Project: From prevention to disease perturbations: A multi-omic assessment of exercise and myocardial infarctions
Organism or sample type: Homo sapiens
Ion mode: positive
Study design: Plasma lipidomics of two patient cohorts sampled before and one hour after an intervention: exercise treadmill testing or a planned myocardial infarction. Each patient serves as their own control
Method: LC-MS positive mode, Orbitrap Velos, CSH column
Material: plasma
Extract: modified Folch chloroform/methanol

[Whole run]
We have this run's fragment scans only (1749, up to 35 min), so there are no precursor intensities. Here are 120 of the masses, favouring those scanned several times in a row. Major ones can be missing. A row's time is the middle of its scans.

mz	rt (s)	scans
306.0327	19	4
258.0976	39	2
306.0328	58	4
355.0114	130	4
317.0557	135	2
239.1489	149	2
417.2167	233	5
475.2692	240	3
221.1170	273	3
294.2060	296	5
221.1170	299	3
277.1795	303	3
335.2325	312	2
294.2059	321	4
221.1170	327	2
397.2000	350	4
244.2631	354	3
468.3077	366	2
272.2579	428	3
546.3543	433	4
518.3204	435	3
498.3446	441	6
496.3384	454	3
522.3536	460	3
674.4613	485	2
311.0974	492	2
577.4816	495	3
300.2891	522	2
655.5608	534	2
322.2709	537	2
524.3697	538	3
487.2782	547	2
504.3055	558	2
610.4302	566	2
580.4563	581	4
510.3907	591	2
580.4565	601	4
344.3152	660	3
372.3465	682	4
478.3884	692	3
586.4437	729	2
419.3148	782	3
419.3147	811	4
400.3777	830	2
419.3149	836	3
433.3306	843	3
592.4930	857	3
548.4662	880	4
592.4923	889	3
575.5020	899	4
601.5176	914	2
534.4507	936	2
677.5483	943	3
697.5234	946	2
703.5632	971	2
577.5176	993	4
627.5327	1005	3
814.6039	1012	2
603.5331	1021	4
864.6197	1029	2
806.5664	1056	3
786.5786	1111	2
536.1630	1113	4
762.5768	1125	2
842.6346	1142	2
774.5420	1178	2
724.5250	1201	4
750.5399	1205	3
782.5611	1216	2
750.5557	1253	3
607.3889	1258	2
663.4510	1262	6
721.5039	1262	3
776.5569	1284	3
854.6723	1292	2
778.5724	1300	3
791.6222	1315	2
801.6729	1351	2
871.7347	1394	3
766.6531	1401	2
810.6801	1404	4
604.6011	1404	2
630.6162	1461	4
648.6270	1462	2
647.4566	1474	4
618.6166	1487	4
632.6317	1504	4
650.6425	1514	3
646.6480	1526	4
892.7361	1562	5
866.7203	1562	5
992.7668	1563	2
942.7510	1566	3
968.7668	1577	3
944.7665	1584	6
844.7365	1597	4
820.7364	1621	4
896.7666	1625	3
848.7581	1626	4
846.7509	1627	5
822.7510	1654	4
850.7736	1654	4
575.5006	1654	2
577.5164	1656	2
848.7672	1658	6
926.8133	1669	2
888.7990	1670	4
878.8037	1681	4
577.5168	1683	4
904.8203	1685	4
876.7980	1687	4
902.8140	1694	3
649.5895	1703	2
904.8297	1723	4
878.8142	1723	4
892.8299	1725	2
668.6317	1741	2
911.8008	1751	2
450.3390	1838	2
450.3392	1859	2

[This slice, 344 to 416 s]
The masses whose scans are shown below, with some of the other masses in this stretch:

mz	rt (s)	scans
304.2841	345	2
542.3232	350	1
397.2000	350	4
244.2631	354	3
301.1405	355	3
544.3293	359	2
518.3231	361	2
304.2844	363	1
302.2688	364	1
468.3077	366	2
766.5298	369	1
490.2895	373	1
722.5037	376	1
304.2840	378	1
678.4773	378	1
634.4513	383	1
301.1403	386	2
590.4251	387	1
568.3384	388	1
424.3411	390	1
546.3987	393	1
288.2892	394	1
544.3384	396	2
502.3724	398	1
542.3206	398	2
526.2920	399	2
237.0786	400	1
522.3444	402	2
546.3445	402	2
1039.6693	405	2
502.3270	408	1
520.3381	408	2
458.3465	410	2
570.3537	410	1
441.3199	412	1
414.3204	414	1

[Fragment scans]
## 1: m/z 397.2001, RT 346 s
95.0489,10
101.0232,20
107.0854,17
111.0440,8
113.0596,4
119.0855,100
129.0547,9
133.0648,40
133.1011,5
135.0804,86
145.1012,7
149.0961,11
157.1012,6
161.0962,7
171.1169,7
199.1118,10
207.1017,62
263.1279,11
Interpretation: Ion formula probably C24H29O5+.
Structure candidates for C24H30O6 [M+H-H2O]+, most likely first: Dimethyldibenzylidene sorbitol, Cc1ccc(C2OC3COC(c4ccc(C)c(C)c4)OC3C(C(O)CO)O2)cc1C: 10%; Cc1cc(C)cc(C2OC3COC(c4cc(C)cc(C)c4)OC3C(C(O)CO)O2)c1: 3%; none of these: 87%
Peak assignments: m/z 263.1279 C15H19O4+ (C9H10O lost); m/z 207.1017 C12H15O3+ (C12H14O2 lost); m/z 199.1118 C14H15O+ (C10H14O4 lost); m/z 171.1169 C13H15+; m/z 161.0962 C11H13O+; m/z 157.1012 C12H13+; m/z 149.0961 C10H13O+; m/z 145.1012 C11H13+; m/z 135.0804 C9H11O+; m/z 133.1011 C10H13+; m/z 133.0648 C9H9O+; m/z 129.0547 C6H9O3+; m/z 119.0855 C9H11+; m/z 113.0596 C6H9O2+; m/z 111.0440 C6H7O2+; m/z 107.0854 C8H11+; m/z 101.0232 C4H5O3+; m/z 95.0489 C6H7O+

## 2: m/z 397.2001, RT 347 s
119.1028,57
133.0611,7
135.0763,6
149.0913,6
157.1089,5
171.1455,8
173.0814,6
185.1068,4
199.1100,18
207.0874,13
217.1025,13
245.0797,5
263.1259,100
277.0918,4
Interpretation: The ion is C24H29O5+. This scan alone may not settle the call.

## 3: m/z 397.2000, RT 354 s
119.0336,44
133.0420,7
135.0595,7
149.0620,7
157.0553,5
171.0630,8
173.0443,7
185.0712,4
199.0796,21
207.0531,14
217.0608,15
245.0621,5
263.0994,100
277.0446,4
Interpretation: Ion formula probably C24H29O5+. This scan alone may not settle the call. Some main peaks are unassigned, so the spectrum may be mixed.

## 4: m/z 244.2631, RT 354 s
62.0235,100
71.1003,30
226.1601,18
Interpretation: Ion formula probably C15H34NO+. Some main peaks are unassigned, so the spectrum may be mixed.

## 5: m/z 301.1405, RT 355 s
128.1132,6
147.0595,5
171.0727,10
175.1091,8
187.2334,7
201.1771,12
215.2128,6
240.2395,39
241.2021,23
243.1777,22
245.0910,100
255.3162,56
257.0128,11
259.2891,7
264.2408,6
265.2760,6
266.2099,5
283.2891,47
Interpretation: Ion formula probably C16H22NaO4+. This scan alone may not settle the call.

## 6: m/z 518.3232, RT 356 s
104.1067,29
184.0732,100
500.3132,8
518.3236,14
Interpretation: lysophosphatidylcholine; LPC 18:3; C26H48NO7P; [M+H]+.
Peak assignments: m/z 518.3236 C26H49NO7P+ (precursor); m/z 500.3132 C26H47NO6P+ (H2O lost); m/z 184.0732 C5H15NO4P+; m/z 104.1067 C5H14NO+

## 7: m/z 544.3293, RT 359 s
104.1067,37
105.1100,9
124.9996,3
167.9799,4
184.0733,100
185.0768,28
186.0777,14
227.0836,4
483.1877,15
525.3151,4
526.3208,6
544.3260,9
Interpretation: Probably LPC 20:5, C28H48NO7P, as [M+H]+. What was isolated is the M+2 isotope of that ion.

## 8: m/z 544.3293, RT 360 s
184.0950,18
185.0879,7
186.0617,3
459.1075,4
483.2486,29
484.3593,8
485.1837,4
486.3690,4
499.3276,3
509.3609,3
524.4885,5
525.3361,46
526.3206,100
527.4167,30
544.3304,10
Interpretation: Ion formula probably C28H49NO7P+. What was isolated is the M+2 isotope of that ion.

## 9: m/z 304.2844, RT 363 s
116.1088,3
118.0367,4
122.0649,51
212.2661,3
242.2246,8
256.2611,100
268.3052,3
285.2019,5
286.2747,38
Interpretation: Ion formula probably C17H38NO3+. This scan alone may not settle the call.

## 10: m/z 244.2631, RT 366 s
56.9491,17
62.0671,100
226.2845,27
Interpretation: Ion formula probably C15H34NO+. Some main peaks are unassigned, so the spectrum may be mixed.

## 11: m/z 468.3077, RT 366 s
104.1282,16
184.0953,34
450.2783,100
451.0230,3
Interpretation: Ion formula probably C22H47NO7P+.

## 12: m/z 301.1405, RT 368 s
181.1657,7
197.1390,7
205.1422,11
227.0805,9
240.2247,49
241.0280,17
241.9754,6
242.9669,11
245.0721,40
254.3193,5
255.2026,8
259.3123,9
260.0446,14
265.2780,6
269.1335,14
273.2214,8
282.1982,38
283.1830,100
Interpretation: Ion formula probably C16H22NaO4+.

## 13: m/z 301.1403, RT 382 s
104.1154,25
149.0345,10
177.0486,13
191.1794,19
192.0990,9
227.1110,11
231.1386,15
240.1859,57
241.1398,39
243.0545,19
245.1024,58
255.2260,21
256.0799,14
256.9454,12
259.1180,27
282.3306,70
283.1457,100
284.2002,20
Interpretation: Ion formula probably C16H22NaO4+. Another ion of the same compound would help confirm this.

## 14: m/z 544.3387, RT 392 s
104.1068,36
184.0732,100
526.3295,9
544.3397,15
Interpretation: lysophosphatidylcholine; LPC 20:4; C28H50NO7P; [M+H]+.
Peak assignments: m/z 544.3397 C28H51NO7P+ (precursor); m/z 526.3295 C28H49NO6P+ (H2O lost); m/z 184.0732 C5H15NO4P+; m/z 104.1068 C5H14NO+

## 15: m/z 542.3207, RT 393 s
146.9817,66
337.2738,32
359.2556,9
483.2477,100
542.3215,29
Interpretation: Likely formula C26H50NO7P ([M+Na]+, ion C26H50NNaO7P+). Class: Glycerophospholipids.
Peak assignments: m/z 542.3215 C26H50NNaO7P+ (precursor); m/z 483.2477 C23H41NaO7P+ (C3H9N lost); m/z 359.2556 C21H36NaO3+ (C5H14NO4P lost); m/z 337.2738 C21H37O3+; m/z 146.9817 C2H5NaO4P+

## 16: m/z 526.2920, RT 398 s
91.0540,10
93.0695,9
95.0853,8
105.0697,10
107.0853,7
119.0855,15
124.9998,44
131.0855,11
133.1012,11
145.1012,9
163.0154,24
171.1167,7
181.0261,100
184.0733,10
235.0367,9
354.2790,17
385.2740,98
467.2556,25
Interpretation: The ion is C27H45NO7P+. Class: Glycerophospholipids.
Peak assignments: m/z 467.2556 C25H40O6P+ (C2H5NO lost); m/z 385.2740 C25H37O3+ (C2H8NO4P lost); m/z 354.2790 C24H36NO+ (C3H9O6P lost); m/z 235.0367 C8H12O6P+; m/z 184.0733 C5H15NO4P+; m/z 181.0261 C5H10O5P+; m/z 171.1167 C13H15+; m/z 163.0154 C5H8O4P+; m/z 145.1012 C11H13+; m/z 133.1012 C10H13+; m/z 131.0855 C10H11+; m/z 124.9998 C2H6O4P+; m/z 119.0855 C9H11+; m/z 107.0853 C8H11+; m/z 105.0697 C8H9+; m/z 95.0853 C7H11+; m/z 93.0695 C7H9+; m/z 91.0540 C7H7+

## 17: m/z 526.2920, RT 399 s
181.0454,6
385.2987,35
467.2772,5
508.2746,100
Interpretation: The ion is C27H45NO7P+. This scan alone may not settle the call.

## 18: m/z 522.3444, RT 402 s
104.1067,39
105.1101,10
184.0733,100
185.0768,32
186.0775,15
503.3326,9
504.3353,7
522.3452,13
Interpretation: Tentatively the lipid LPC 18:2 (C26H50NO7P, [M+H]+). What was isolated is the M+2 isotope of that ion.

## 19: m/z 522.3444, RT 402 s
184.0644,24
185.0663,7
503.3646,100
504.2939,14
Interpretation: Ion formula probably C26H51NO7P+. What was isolated is the M+2 isotope of that ion.

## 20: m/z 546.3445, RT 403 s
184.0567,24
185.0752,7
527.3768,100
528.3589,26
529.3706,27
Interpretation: Ion formula probably C28H51NO7P+. What was isolated is the M+2 isotope of that ion.

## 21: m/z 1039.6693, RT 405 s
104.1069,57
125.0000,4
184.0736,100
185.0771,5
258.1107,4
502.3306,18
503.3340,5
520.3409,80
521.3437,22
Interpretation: Ion formula probably C52H101N2O14P2+. Class: Glycerophospholipids.
Peak assignments: m/z 184.0736 C5H15NO4P+; m/z 104.1069 C5H14NO+

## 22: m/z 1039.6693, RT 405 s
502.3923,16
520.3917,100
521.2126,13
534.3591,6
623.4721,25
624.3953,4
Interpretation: Ion formula probably C52H101N2O14P2+. This scan alone may not settle the call. Some main peaks are unassigned, so the spectrum may be mixed.

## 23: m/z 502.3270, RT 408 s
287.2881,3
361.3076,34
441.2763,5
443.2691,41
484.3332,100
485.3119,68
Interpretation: Ion formula probably C26H49NO6P+. This scan alone may not settle the call. Some main peaks are unassigned, so the spectrum may be mixed.

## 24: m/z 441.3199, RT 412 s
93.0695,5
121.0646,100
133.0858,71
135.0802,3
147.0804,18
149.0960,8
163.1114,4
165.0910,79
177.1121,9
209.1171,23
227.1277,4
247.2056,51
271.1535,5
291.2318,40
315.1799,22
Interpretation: [M+H]+ of C25H44O6; a weak lead is CCCCCCCCCc1ccc(OCCOCCOCCOCCOCCO)cc1 or something close to it. Class: Phenol ethers.
Structure candidates for C25H44O6 [M+H]+, most likely first: CCCCCCCCCc1ccc(OCCOCCOCCOCCOCCO)cc1: 21%; CCCCCCC(C)(C)c1ccc(OCCOCCOCCOCCOCCO)cc1: 9%; CCC(C)CCC(CC)c1ccc(OCCOCCOCCOCCOCCO)cc1: 4%; none of these: 66%
Peak assignments: m/z 315.1799 C16H27O6+ (C9H18 lost); m/z 291.2318 C19H31O2+ (C6H14O4 lost); m/z 271.1535 C14H23O5+ (C11H22O lost); m/z 247.2056 C17H27O+ (C8H18O5 lost); m/z 227.1277 C12H19O4+; m/z 209.1171 C12H17O3+; m/z 165.0910 C10H13O2+; m/z 163.1114 C11H15O+; m/z 149.0960 C10H13O+; m/z 147.0804 C10H11O+; m/z 121.0646 C8H9O+; m/z 93.0695 C7H9+

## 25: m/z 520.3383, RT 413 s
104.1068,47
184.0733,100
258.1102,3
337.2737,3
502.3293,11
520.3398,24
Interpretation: Level 3: LPC 18:2 | C26H50NO7P | [M+H]+.
Peak assignments: m/z 520.3398 C26H51NO7P+ (precursor); m/z 502.3293 C26H49NO6P+ (H2O lost); m/z 184.0733 C5H15NO4P+; m/z 104.1068 C5H14NO+

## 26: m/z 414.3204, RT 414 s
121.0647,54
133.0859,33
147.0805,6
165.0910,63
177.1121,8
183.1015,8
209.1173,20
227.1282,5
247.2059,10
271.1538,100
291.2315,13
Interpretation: Likely formula C23H40O5 ([M+NH4]+, ion C23H44NO5+).
Peak assignments: m/z 271.1538 C14H23O5+ (C9H21N lost); m/z 227.1282 C12H19O4+ (C11H25NO lost); m/z 209.1173 C12H17O3+; m/z 183.1015 C10H15O3+; m/z 165.0910 C10H13O2+; m/z 147.0805 C10H11O+; m/z 121.0647 C8H9O+

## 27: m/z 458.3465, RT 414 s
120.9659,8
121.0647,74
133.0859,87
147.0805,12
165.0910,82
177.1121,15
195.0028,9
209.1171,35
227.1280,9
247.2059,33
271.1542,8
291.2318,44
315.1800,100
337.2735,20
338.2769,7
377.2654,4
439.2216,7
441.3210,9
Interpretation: Appears at about the same time as scan 24, and the two masses fit one molecule, C25H44O6, as [M+H]+ there and [M+NH4]+ here. That would make the ion C25H48NO6+.
Structure candidates for C25H44O6 [M+NH4]+, most likely first: CCCCCCC(C)(C)c1ccc(OCCOCCOCCOCCOCCO)cc1: 43%; CCCCCCCCCc1ccc(OCCOCCOCCOCCOCCO)cc1: 11%; CCCCCC(C)(CC)c1ccc(OCCOCCOCCOCCOCCO)cc1: 4%; CCC(C)CCC(CC)c1ccc(OCCOCCOCCOCCOCCO)cc1: 4%; none of these: 38%
Peak assignments: m/z 441.3210 C25H45O6+ (NH3 lost); m/z 337.2735 C21H37O3+ (C4H11NO3 lost); m/z 315.1800 C16H27O6+ (C9H21N lost); m/z 271.1542 C14H23O5+ (C11H25NO lost); m/z 247.2059 C17H27O+; m/z 227.1280 C12H19O4+; m/z 209.1171 C12H17O3+; m/z 165.0910 C10H13O2+; m/z 147.0805 C10H11O+; m/z 121.0647 C8H9O+

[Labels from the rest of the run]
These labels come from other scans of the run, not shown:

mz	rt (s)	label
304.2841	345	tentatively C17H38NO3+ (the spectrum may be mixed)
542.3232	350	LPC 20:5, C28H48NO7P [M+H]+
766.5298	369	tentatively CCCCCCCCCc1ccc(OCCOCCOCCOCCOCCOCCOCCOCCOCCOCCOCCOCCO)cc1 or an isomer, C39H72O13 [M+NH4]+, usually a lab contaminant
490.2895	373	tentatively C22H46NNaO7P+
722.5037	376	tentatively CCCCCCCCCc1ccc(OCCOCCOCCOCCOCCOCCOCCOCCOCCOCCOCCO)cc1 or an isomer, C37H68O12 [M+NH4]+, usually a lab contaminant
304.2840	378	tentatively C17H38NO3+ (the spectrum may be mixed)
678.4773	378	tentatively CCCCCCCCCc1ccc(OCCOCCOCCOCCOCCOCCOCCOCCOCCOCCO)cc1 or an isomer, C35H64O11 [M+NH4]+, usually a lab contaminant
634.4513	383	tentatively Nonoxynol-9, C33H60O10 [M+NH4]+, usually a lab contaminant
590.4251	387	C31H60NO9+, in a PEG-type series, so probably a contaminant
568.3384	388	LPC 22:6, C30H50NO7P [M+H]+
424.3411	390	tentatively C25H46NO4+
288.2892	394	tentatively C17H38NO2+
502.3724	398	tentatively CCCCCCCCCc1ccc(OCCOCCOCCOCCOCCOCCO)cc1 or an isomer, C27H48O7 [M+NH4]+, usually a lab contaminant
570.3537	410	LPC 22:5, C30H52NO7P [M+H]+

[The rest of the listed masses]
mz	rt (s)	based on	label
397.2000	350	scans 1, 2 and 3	tentatively C24H29O5+
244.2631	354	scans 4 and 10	tentatively C15H34NO+ (the spectrum may be mixed)
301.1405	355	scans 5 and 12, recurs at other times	tentatively C16H22NaO4+ (perhaps background, or a peak's tail)
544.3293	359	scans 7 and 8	perhaps an isotope peak of C28H49NO7P+
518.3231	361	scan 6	LPC 18:3, C26H48NO7P [M+H]+
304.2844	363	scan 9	tentatively C17H38NO3+
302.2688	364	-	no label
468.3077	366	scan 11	tentatively C22H47NO7P+
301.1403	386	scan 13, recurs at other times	tentatively C16H22NaO4+ (perhaps background, or a peak's tail)
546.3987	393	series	probably an ethoxylated polymer, in a series 44.026 Da apart in neutral mass
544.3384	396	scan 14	LPC 20:4, C28H50NO7P [M+H]+
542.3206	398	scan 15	probably C26H50NO7P [M+Na]+
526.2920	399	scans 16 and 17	C27H45NO7P+
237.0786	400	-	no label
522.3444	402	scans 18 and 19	perhaps an isotope peak of C26H51NO7P+
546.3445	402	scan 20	perhaps an isotope peak of C28H51NO7P+
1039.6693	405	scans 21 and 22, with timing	probably [2M+H]+ of the molecule that gives 520.3381 (LPC 18:2)
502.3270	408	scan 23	tentatively C26H49NO6P+ (the spectrum may be mixed)
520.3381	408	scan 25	LPC 18:2, C26H50NO7P [M+H]+
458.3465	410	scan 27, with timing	probably [M+NH4]+ of the molecule that gives 441.3199 (tentatively CCCCCCCCCc1ccc(OCCOCCOCCOCCOCCO)cc1 or an isomer), usually a lab contaminant
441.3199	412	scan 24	tentatively CCCCCCCCCc1ccc(OCCOCCOCCOCCOCCO)cc1 or an isomer, C25H44O6 [M+H]+, usually a lab contaminant
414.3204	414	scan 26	probably C23H40O5 [M+NH4]+, in a PEG-type series, so probably a contaminant

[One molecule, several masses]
- At 408 s, 2 masses probably come from one molecule, LPC 18:2 (C26H50NO7P): 520.3381 [M+H]+ and 1039.6693 [2M+H]+.
- At 412 s, 2 masses probably come from one molecule, tentatively CCCCCCCCCc1ccc(OCCOCCOCCOCCOCCO)cc1 or an isomer (C25H44O6), usually a lab contaminant: 441.3199 [M+H]+ and 458.3465 [M+NH4]+.